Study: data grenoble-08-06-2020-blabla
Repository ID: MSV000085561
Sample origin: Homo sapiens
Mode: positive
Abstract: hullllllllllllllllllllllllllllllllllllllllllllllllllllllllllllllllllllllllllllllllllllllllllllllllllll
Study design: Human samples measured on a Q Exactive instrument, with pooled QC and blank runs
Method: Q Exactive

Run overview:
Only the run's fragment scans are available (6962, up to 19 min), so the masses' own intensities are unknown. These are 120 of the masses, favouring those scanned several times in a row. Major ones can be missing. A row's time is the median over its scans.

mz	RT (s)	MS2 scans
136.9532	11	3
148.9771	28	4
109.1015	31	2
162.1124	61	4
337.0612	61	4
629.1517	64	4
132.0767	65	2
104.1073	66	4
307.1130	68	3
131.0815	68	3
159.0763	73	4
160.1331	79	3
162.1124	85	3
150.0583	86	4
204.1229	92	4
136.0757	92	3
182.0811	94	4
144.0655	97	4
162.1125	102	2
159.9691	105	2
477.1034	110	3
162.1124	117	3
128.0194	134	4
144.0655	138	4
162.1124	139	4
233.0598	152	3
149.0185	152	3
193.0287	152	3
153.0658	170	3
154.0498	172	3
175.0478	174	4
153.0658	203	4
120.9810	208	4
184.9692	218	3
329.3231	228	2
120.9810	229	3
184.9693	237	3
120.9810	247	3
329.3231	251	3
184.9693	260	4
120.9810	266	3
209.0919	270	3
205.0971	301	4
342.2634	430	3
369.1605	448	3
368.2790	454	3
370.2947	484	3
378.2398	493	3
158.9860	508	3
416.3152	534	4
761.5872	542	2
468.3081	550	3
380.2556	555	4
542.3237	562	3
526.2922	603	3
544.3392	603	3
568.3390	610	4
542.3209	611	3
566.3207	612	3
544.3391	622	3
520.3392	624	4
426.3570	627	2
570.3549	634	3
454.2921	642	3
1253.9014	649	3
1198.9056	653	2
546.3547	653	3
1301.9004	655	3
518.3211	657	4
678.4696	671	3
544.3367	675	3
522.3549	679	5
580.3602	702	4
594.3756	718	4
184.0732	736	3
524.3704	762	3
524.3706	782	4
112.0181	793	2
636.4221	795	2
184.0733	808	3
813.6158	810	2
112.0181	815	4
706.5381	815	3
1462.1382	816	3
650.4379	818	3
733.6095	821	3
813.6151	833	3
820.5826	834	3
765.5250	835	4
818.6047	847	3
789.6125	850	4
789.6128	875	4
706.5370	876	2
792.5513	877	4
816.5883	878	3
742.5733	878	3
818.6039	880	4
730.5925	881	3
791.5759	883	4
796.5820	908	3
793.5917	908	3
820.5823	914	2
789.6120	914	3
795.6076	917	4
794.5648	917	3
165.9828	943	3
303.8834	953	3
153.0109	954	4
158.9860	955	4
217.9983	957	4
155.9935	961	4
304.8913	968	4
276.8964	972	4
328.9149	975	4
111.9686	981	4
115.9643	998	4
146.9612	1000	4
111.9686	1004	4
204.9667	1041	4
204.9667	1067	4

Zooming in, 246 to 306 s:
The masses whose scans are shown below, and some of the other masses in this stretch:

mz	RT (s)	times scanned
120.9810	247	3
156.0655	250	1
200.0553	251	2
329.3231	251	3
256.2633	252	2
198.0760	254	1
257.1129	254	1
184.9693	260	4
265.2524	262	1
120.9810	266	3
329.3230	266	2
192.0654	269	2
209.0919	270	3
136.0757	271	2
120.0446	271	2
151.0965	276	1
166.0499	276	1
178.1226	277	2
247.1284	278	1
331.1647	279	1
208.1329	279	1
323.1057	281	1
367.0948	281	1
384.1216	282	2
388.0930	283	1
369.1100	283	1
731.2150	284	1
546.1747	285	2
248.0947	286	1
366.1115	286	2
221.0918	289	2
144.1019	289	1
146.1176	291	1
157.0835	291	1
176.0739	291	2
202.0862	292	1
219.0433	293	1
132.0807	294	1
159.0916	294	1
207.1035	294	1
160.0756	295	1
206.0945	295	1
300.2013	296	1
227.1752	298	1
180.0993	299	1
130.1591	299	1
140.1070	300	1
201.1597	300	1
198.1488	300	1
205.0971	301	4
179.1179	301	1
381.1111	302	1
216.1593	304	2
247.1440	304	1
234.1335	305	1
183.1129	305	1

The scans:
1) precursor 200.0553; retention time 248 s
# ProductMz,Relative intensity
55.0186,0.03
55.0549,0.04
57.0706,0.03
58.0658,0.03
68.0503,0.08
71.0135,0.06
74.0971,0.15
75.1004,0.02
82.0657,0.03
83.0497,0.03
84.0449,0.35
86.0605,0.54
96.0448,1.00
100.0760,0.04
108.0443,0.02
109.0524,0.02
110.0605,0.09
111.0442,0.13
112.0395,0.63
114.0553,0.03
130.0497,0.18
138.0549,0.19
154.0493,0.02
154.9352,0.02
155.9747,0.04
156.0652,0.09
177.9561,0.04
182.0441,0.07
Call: Tentatively Clavulanic acid, O=C(O)C1C(=CCO)OC2CC(=O)N21 or a related isomer (C8H9NO5, [M+H]+). Estimated probability 0.64.
Chance of each structure for C8H9NO5 [M+H]+:
- Clavulanic acid, O=C(O)C1C(=CCO)OC2CC(=O)N21 (0.44)
- 2-(prop-2-ynoylamino)pentanedioic acid, C#CC(=O)NC(CCC(=O)O)C(=O)O (0.25)
- none of these (0.31)
Fragment ions:
- 68.0503 C4H6N+
- 71.0135 C3H3O2+
- 84.0449 C4H6NO+
- 86.0605 C4H8NO+
- 96.0448 C5H6NO+
- 100.0760 C5H10NO+ (loss of C3O4)
- 110.0605 C6H8NO+ (loss of C2H2O4)
- 111.0442 C6H7O2+ (loss of C2H3NO3)
- 112.0395 C5H6NO2+ (loss of C3H4O3)
- 130.0497 C5H8NO3+ (loss of C3H2O2)
- 138.0549 C7H8NO2+ (loss of CH2O3)
- 156.0652 C7H10NO3+ (loss of CO2)

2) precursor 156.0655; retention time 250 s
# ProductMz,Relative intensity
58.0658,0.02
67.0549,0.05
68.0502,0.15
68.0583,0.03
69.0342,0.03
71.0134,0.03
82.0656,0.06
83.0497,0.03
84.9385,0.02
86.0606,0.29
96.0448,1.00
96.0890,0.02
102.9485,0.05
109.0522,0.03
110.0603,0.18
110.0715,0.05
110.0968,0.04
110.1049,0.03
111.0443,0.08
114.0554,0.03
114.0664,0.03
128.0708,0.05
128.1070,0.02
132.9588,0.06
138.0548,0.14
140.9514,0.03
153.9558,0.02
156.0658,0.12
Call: The ion is C7H10NO3+. Estimated probability 1.00.
Chance of each structure for C7H11NO4 [M+H-H2O]+:
- 4-amino-5,6-dioxoheptanoic acid, CC(=O)C(=O)C(N)CCC(=O)O (0.17)
- CC(=O)C(=O)NCCCC(=O)O (in silico) (0.03)
- none of these (0.80)
Fragment ions:
- 67.0549 C5H7+ (loss of C2H3NO3)
- 68.0502 C4H6N+ (loss of C3H4O3)
- 82.0656 C5H8N+ (loss of C2H2O3)
- 86.0606 C4H8NO+ (loss of C3H2O2)
- 96.0448 C5H6NO+ (loss of C2H4O2)
- 110.0603 C6H8NO+ (loss of CH2O2)
- 111.0443 C6H7O2+ (loss of CH3NO)
- 128.0708 C6H10NO2+ (loss of CO)
- 138.0548 C7H8NO2+ (loss of H2O)
- 156.0658 C7H10NO3+ precursor

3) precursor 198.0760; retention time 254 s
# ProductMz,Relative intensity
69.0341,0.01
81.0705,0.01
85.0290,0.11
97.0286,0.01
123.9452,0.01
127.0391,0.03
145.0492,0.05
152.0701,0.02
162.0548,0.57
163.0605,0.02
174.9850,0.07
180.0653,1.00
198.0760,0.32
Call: C9H12NO4+; most likely C9H11NO4 as [M+H]+. No structure assigned. Estimated probability 0.95. Class: Benzene and substituted derivatives.
Chance of each structure for C9H11NO4 [M+H]+:
- O=C(O)c1ccc(O)c(NCCO)c1 (in silico) (0.20)
- 2-hydroxy-5-(2-hydroxyethylamino)benzoic acid, O=C(O)c1cc(NCCO)ccc1O (0.05)
- none of these (0.75)
Fragment ions:
- 85.0290 C4H5O2+
- 145.0492 C6H9O4+ (loss of C3H3N)
- 162.0548 C9H8NO2+ (loss of 2 H2O)
- 180.0653 C9H10NO3+ (loss of H2O)
- 198.0760 C9H12NO4+ precursor

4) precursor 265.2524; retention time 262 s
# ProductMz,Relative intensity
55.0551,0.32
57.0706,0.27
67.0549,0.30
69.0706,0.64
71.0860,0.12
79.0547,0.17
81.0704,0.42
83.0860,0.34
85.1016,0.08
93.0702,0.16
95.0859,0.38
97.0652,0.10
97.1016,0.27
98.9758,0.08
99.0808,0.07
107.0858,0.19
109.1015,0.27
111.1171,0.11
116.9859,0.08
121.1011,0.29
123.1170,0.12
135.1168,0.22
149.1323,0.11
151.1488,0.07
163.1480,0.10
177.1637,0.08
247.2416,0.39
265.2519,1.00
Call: The ion is C18H33O+. Estimated probability 1.00. Class: Fatty Acyls.
Fragment ions:
- 55.0551 C4H7+
- 57.0706 C4H9+
- 67.0549 C5H7+
- 69.0706 C5H9+
- 71.0860 C5H11+
- 79.0547 C6H7+
- 81.0704 C6H9+
- 83.0860 C6H11+
- 85.1016 C6H13+
- 93.0702 C7H9+
- 95.0859 C7H11+
- 97.0652 C6H9O+
- 97.1016 C7H13+
- 99.0808 C6H11O+
- 107.0858 C8H11+
- 109.1015 C8H13+
- 111.1171 C8H15+
- 121.1011 C9H13+
- 123.1170 C9H15+
- 135.1168 C10H15+
- 149.1323 C11H17+
- 151.1488 C11H19+
- 163.1480 C12H19+
- 177.1637 C13H21+ (loss of C5H12O)
- 265.2519 C18H33O+ precursor

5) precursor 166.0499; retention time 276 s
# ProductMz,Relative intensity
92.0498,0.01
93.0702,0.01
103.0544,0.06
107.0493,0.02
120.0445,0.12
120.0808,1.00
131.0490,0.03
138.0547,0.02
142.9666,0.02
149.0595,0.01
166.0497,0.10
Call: Ion formula probably C8H8NO3+. This spectrum alone may not be enough to confirm it. Much of the strong signal is not assigned to this ion.

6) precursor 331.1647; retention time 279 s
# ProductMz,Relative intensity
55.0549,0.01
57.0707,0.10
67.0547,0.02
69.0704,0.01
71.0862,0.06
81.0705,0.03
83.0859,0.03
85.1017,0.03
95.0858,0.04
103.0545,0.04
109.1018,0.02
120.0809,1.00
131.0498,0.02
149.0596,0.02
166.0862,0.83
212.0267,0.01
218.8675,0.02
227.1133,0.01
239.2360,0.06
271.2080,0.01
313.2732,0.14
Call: The ion is C18H23N2O4+. Estimated probability 1.00.
Fragment ions:
- 57.0707 C4H9+
- 71.0862 C5H11+
- 95.0858 C7H11+
- 120.0809 C8H10N+
- 166.0862 C9H12NO2+

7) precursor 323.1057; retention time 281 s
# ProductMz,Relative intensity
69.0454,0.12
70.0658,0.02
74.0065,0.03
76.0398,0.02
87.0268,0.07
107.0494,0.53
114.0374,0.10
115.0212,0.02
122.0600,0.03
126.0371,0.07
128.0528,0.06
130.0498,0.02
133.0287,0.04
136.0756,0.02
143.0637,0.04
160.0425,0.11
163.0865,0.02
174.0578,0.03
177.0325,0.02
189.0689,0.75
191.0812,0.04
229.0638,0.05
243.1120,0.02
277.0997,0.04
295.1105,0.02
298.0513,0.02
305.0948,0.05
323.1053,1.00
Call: C15H19N2O4S+; most likely C15H18N2O4S as [M+H]+. No structure assigned. Estimated probability 0.96.
Fragment ions:
- 69.0454 C3H5N2+
- 87.0268 C4H7S+
- 107.0494 C7H7O+
- 114.0374 C5H8NS+
- 126.0371 C6H8NS+
- 128.0528 C6H10NS+
- 133.0287 C8H5O2+
- 143.0637 C6H11N2S+
- 160.0425 C6H10NO2S+
- 174.0578 C7H12NO2S+
- 189.0689 C7H13N2O2S+
- 191.0812 C10H11N2O2+
- 229.0638 C9H13N2O3S+ (loss of C6H6O)
- 323.1053 C15H19N2O4S+ precursor

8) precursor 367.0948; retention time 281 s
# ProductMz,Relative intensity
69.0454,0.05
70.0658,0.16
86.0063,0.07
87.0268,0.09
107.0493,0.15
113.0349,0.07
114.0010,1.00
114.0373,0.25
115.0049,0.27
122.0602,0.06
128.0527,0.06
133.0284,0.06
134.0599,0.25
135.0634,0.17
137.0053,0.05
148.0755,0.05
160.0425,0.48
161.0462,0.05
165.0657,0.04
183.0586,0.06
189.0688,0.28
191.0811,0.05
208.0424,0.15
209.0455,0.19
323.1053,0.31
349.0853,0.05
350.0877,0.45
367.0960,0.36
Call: C16H19N2O6S+; most likely C16H18N2O6S as [M+H]+. No structure assigned. Estimated probability 0.97.
Chance of each structure for C16H18N2O6S [M+H]+:
- CC1(C)SC2C(NC(=O)C(O)c3ccc(O)cc3)C(=O)N2C1C(=O)O (in silico) (0.16)
- 4-Hydroxypenicillin V, CC1(C)SC2C(NC(=O)COc3ccc(O)cc3)C(=O)N2C1C(=O)O (0.03)
- none of these (0.81)
Fragment ions:
- 69.0454 C3H5N2+
- 70.0658 C4H8N+
- 86.0063 C3H4NS+
- 87.0268 C4H7S+
- 107.0493 C7H7O+
- 113.0349 C4H5N2O2+
- 114.0010 C4H4NOS+
- 114.0373 C5H8NS+
- 122.0602 C7H8NO+
- 128.0527 C6H10NS+
- 133.0284 C8H5O2+
- 134.0599 C8H8NO+
- 137.0053 C7H5OS+
- 148.0755 C9H10NO+
- 160.0425 C6H10NO2S+
- 165.0657 C8H9N2O2+
- 183.0586 C8H11N2OS+
- 189.0688 C7H13N2O2S+
- 191.0811 C10H11N2O2+
- 208.0424 C10H10NO2S+
- 209.0455 C10H9O5+
- 349.0853 C16H17N2O5S+ (loss of H2O)
- 367.0960 C16H19N2O6S+ precursor

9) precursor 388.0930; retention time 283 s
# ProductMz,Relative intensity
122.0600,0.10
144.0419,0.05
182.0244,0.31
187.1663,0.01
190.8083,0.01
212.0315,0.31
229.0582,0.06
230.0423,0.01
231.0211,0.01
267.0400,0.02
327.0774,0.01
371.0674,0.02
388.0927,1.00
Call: [M+Na]+ of Amoxicillin (C16H19N3O5S); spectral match. CC1(C)SC2C(NC(=O)C(N)c3ccc(O)cc3)C(=O)N2C1C(=O)O. Compound class: Lactams.
Fragment ions:
- 122.0600 C7H8NO+
- 144.0419 C7H7NNaO+
- 229.0582 C10H10N2NaO3+
- 230.0423 C10H9NNaO4+
- 327.0774 C15H16N2NaO3S+ (loss of CH3NO2)
- 371.0674 C16H16N2NaO5S+ (loss of NH3)
- 388.0927 C16H19N3NaO5S+ precursor

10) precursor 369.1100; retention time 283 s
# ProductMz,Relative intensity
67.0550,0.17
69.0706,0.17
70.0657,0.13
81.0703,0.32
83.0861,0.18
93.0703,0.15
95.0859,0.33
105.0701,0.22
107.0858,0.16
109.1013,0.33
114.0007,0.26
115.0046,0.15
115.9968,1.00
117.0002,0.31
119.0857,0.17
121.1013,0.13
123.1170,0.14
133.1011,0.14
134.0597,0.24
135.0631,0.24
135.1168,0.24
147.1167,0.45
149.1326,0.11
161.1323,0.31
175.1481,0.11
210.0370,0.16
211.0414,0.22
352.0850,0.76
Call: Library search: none. No formula scored well. Losses from the precursor: NH3 to 352.0850. Low-mass fragments fit 149.1326 C11H17+, 147.1167 C11H15+, 135.1168 C10H15+, 133.1011 C10H13+, 123.1170 C9H15+, 121.1013 C9H13+, 119.0857 C9H11+, 109.1013 C8H13+, 107.0858 C8H11+, 105.0701 C8H9+, 95.0859 C7H11+, 93.0703 C7H9+, 83.0861 C6H11+, 81.0703 C6H9+, 70.0657 C4H8N+, 69.0706 C5H9+, 67.0550 C5H7+.

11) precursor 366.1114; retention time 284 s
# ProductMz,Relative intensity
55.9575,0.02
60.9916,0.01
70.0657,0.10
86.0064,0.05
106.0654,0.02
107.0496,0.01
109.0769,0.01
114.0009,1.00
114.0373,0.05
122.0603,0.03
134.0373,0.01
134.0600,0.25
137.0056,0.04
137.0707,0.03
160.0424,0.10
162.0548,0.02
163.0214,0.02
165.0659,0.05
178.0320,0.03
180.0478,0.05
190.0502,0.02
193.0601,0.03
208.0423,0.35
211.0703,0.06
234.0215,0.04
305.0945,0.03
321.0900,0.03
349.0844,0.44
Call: Comes out with scan 9, and together they fit one molecule, C16H19N3O5S, as [M+Na]+ there and [M+H]+ here. Level 2: Amoxicillin | C16H19N3O5S | [M+H]+ | CC1(C)SC2C(NC(=O)C(N)c3ccc(O)cc3)C(=O)N2C1C(=O)O.
Fragment ions:
- 70.0657 C4H8N+
- 86.0064 C3H4NS+
- 106.0654 C7H8N+
- 107.0496 C7H7O+
- 109.0769 C6H9N2+
- 114.0009 C4H4NOS+
- 114.0373 C5H8NS+
- 122.0603 C7H8NO+
- 134.0600 C8H8NO+
- 137.0056 C7H5OS+
- 137.0707 C7H9N2O+
- 160.0424 C6H10NO2S+
- 162.0548 C9H8NO2+
- 163.0214 C9H7OS+
- 165.0659 C8H9N2O2+
- 178.0320 C9H8NOS+
- 180.0478 C9H10NOS+
- 190.0502 C10H8NO3+
- 208.0423 C10H10NO2S+

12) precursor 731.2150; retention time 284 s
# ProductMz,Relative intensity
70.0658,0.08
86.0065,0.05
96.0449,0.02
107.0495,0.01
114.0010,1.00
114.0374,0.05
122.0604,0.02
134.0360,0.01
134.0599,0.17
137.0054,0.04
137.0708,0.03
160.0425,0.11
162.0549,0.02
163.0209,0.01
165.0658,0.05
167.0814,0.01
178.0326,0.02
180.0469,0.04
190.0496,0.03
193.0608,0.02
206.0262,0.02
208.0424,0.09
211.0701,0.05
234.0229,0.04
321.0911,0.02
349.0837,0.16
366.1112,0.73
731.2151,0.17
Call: Appears at about the same time as scan 9, and the two masses fit one molecule, C16H19N3O5S, as [M+Na]+ there and [2M+H]+ here. The ion is then C32H39N6O10S2+.
Fragment ions:
- 70.0658 C4H8N+
- 86.0065 C3H4NS+
- 114.0010 C4H4NOS+
- 114.0374 C5H8NS+
- 134.0599 C8H8NO+
- 160.0425 C6H10NO2S+
- 165.0658 C8H9N2O2+
- 208.0424 C10H10NO2S+
- 731.2151 C32H39N6O10S2+ precursor

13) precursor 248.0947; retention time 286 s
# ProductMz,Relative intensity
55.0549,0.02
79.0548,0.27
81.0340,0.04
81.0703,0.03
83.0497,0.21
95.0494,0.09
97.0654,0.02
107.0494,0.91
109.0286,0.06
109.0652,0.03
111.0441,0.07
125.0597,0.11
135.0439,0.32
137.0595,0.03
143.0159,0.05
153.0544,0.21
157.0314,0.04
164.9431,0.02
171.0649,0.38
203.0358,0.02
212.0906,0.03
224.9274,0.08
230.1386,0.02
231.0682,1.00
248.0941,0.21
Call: The ion is C10H18NO4S+. Estimated probability 0.99.
Fragment ions:
- 79.0548 C6H7+
- 83.0497 C5H7O+
- 95.0494 C6H7O+
- 107.0494 C7H7O+
- 109.0286 C6H5O2+
- 111.0441 C6H7O2+
- 125.0597 C7H9O2+
- 135.0439 C8H7O2+
- 143.0159 C6H7O2S+
- 153.0544 C8H9O3+
- 171.0649 C8H11O4+ (loss of C2H7NS)
- 231.0682 C10H15O4S+ (loss of NH3)
- 248.0941 C10H18NO4S+ precursor

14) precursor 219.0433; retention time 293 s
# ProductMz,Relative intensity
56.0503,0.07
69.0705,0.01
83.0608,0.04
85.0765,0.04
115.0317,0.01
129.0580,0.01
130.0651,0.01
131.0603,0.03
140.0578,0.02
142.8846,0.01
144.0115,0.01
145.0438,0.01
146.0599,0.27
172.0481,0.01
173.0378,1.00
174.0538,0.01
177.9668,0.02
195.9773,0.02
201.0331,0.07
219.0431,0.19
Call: The ion is C7H11N2O4S+. Estimated probability 0.96.
Fragment ions:
- 56.0503 C3H6N+
- 85.0765 C4H9N2+
- 173.0378 C6H9N2O2S+ (loss of CH2O2)
- 201.0331 C7H9N2O3S+ (loss of H2O)
- 219.0431 C7H11N2O4S+ precursor

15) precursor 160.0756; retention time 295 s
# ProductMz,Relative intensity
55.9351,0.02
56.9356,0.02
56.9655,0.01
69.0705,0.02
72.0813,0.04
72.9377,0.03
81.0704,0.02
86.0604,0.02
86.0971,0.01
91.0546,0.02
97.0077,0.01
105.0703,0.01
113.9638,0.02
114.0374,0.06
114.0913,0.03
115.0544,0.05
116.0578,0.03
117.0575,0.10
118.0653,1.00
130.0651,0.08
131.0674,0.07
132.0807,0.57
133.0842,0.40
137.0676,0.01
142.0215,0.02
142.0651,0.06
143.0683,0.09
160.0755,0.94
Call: C10H10NO+; most likely C10H9NO as [M+H]+. No structure assigned. Estimated probability 0.94. Class: Indoles and derivatives.
Chance of each structure for C10H9NO [M+H]+:
- Indole-3-acetaldehyde, O=CCc1c[nH]c2ccccc12 (0.28)
- none of these (0.72)
Fragment ions:
- 115.0544 C9H7+ (loss of CH3NO)
- 118.0653 C8H8N+ (loss of C2H2O)
- 130.0651 C9H8N+ (loss of CH2O)
- 132.0807 C9H10N+ (loss of CO)
- 142.0651 C10H8N+ (loss of H2O)
- 160.0755 C10H10NO+ precursor

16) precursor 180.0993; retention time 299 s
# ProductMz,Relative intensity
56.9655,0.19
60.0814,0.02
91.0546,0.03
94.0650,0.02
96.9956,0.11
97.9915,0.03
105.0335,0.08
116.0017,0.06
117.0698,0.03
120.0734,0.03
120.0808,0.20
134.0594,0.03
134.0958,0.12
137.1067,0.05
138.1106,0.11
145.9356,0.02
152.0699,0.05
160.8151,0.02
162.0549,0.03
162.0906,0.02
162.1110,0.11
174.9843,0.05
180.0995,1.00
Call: The ion is C8H15NNaO2+. Another ion of the same compound would help confirm this.

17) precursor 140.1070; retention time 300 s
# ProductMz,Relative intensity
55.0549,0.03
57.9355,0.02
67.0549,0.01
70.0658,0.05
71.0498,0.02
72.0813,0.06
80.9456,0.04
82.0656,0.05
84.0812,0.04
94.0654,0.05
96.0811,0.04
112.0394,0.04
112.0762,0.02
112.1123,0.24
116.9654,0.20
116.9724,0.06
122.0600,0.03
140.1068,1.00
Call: The ion is C8H14NO+. Estimated probability 0.99.
Fragment ions:
- 55.0549 C4H7+ (loss of C4H7NO)
- 67.0549 C5H7+ (loss of C3H7NO)
- 70.0658 C4H8N+ (loss of C4H6O)
- 71.0498 C4H7O+ (loss of C4H7N)
- 72.0813 C4H10N+ (loss of C4H4O)
- 82.0656 C5H8N+ (loss of C3H6O)
- 84.0812 C5H10N+ (loss of C3H4O)
- 94.0654 C6H8N+ (loss of C2H6O)
- 96.0811 C6H10N+ (loss of C2H4O)
- 112.0762 C6H10NO+ (loss of C2H4)
- 112.1123 C7H14N+ (loss of CO)
- 140.1068 C8H14NO+ precursor

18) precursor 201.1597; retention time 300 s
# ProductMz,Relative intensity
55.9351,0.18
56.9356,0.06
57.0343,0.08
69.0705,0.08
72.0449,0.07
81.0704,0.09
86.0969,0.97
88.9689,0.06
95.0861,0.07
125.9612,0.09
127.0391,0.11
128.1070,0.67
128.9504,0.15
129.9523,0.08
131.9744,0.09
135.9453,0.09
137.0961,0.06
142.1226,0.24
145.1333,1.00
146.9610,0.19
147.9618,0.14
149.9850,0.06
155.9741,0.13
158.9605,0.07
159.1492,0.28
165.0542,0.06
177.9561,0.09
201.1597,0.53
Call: Tentatively CCC(=O)NCCCCCNC(C)=O or a related isomer (C10H20N2O2, [M+H]+). The candidate was generated in silico. Estimated probability 0.89. Class: Carboxylic acids and derivatives.
Fragment ions:
- 57.0343 C3H5O+
- 69.0705 C5H9+
- 72.0449 C3H6NO+
- 81.0704 C6H9+
- 86.0969 C5H12N+
- 95.0861 C7H11+
- 128.1070 C7H14NO+ (loss of C3H7NO)
- 137.0961 C9H13O+
- 142.1226 C8H16NO+ (loss of C2H5NO)
- 145.1333 C7H17N2O+ (loss of C3H4O)
- 159.1492 C8H19N2O+ (loss of C2H2O)
- 201.1597 C10H21N2O2+ precursor

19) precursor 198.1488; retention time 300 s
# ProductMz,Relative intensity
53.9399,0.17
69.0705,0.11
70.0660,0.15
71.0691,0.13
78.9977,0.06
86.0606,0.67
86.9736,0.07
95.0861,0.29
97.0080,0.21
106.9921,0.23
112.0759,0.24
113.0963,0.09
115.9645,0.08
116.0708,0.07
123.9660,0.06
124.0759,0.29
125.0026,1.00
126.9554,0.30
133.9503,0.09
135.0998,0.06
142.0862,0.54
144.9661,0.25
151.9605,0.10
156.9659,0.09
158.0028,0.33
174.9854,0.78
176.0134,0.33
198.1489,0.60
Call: Ion formula probably C11H20NO2+. Much of the strong signal is not assigned to this ion.

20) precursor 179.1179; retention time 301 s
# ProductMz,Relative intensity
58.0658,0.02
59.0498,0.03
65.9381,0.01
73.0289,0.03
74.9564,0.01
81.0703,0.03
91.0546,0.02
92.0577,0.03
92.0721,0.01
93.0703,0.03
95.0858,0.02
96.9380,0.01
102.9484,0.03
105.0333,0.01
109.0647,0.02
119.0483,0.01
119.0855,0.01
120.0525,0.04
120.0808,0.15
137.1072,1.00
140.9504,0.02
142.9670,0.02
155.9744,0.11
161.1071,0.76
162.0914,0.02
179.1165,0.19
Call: The ion is C10H15N2O+. Estimated probability 1.00. Class: Benzene and substituted derivatives.
Fragment ions:
- 120.0808 C8H10N+ (loss of C2H5NO)
- 137.1072 C8H13N2+ (loss of C2H2O)
- 161.1071 C10H13N2+ (loss of H2O)
- 179.1165 C10H15N2O+ precursor

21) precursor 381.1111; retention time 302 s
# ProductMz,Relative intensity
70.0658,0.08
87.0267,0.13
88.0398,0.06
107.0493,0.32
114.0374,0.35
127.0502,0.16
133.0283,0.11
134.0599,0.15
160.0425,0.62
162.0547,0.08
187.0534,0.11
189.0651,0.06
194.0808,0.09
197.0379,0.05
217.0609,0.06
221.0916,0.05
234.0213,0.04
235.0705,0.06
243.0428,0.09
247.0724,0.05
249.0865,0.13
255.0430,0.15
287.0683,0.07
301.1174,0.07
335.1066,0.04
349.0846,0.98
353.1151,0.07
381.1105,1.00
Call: C17H21N2O6S+; most likely C17H20N2O6S as [M+H]+. No structure assigned. Estimated probability 0.99. Class: Peptidomimetics.
Chance of each structure for C17H20N2O6S [M+H]+:
- COC1(NC(=O)COc2ccccc2)C(=O)N2C(C(=O)O)C(C)(C)SC21 (0.14)
- none of these (0.86)
Fragment ions:
- 70.0658 C4H8N+
- 87.0267 C4H7S+
- 88.0398 C3H6NO2+
- 107.0493 C7H7O+
- 114.0374 C5H8NS+
- 127.0502 C5H7N2O2+
- 133.0283 C8H5O2+
- 134.0599 C8H8NO+
- 160.0425 C6H10NO2S+
- 162.0547 C9H8NO2+
- 187.0534 C7H11N2O2S+
- 194.0808 C10H12NO3+
- 197.0379 C8H9N2O2S+
- 217.0609 C11H9N2O3+
- 247.0724 C12H11N2O4+
- 335.1066 C16H19N2O4S+ (loss of CH2O2)
- 381.1105 C17H21N2O6S+ precursor

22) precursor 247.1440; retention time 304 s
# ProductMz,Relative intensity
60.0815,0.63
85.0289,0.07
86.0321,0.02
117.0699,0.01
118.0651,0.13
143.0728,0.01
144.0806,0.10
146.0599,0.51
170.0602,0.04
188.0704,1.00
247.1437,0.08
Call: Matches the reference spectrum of Hypaphorine. Formula C14H18N2O2, ion [M+H]+, structure [N+](C)(C)(C)C(Cc1c[nH]c2ccccc12)C(=O)[O-].
Fragment ions:
- 60.0815 C3H10N+ protonated trimethylamine
- 118.0651 C8H8N+
- 144.0806 C10H10N+
- 146.0599 C9H8NO+
- 170.0602 C11H8NO+
- 188.0704 C11H10NO2+ (loss of C3H9N)
- 247.1437 C14H19N2O2+ precursor

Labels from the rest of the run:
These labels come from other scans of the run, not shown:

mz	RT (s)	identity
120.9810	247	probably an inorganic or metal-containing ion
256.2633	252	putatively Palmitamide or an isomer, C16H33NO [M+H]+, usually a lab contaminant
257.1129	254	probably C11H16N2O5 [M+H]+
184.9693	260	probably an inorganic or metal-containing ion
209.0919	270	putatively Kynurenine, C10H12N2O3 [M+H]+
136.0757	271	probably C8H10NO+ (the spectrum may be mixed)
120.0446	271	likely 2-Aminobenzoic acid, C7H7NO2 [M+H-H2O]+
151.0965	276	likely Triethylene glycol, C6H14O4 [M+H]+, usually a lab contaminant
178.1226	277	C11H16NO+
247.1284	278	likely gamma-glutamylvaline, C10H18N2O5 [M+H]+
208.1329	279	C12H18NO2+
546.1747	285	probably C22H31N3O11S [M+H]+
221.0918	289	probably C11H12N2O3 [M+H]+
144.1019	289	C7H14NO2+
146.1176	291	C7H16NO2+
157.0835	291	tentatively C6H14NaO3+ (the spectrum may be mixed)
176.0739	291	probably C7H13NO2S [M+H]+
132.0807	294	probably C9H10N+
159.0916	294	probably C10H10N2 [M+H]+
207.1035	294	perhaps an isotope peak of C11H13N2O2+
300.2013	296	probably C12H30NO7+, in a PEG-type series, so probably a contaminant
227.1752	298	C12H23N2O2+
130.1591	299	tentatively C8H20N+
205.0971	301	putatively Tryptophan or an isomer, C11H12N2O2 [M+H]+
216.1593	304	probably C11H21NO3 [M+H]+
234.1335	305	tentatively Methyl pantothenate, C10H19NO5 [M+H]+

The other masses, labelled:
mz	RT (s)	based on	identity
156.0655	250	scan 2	C7H10NO3+
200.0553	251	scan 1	tentatively Clavulanic acid or an isomer, C8H9NO5 [M+H]+
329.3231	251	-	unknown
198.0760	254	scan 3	probably C9H11NO4 [M+H]+
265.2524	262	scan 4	C18H33O+
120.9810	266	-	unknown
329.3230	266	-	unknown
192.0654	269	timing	probably [M+H-NH3]+ of the molecule that gives 209.0919 (putatively Kynurenine)
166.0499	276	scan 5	tentatively C8H8NO3+ (the spectrum may be mixed)
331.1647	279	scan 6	C18H23N2O4+
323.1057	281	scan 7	probably C15H18N2O4S [M+H]+
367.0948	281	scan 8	probably C16H18N2O6S [M+H]+
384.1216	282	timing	probably [M+NH4]+ of the molecule that gives 367.0948 (C16H18N2O6S)
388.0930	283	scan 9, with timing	probably [M+Na]+ of the molecule that gives 366.1115 (putatively Amoxicillin)
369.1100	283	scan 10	unknown
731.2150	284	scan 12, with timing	probably [2M+H]+ of the molecule that gives 366.1115 (putatively Amoxicillin)
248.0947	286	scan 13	C10H18NO4S+
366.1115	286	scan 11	putatively Amoxicillin, C16H19N3O5S [M+H]+
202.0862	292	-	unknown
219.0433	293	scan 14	C7H11N2O4S+
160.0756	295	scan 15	probably C10H9NO [M+H]+
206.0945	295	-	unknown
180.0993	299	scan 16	probably C8H15NNaO2+
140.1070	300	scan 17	C8H14NO+
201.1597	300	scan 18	tentatively CCC(=O)NCCCCCNC(C)=O or an isomer, C10H20N2O2 [M+H]+
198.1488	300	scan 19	tentatively C11H20NO2+ (the spectrum may be mixed)
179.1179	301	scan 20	C10H15N2O+
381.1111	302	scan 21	probably C17H20N2O6S [M+H]+
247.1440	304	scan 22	putatively Hypaphorine, C14H18N2O2 [M+H]+
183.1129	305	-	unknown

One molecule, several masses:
- At 270 s, 2 masses probably come from one molecule, putatively Kynurenine (C10H12N2O3): 209.0919 [M+H]+ and 192.0654 [M+H-NH3]+.
- At 281 s, 2 masses probably come from one molecule, C16H18N2O6S: 367.0948 [M+H]+ and 384.1216 [M+NH4]+.
- At 286 s, 3 masses probably come from one molecule, putatively Amoxicillin (C16H19N3O5S): 366.1115 [M+H]+, 388.0930 [M+Na]+ and 731.2150 [2M+H]+.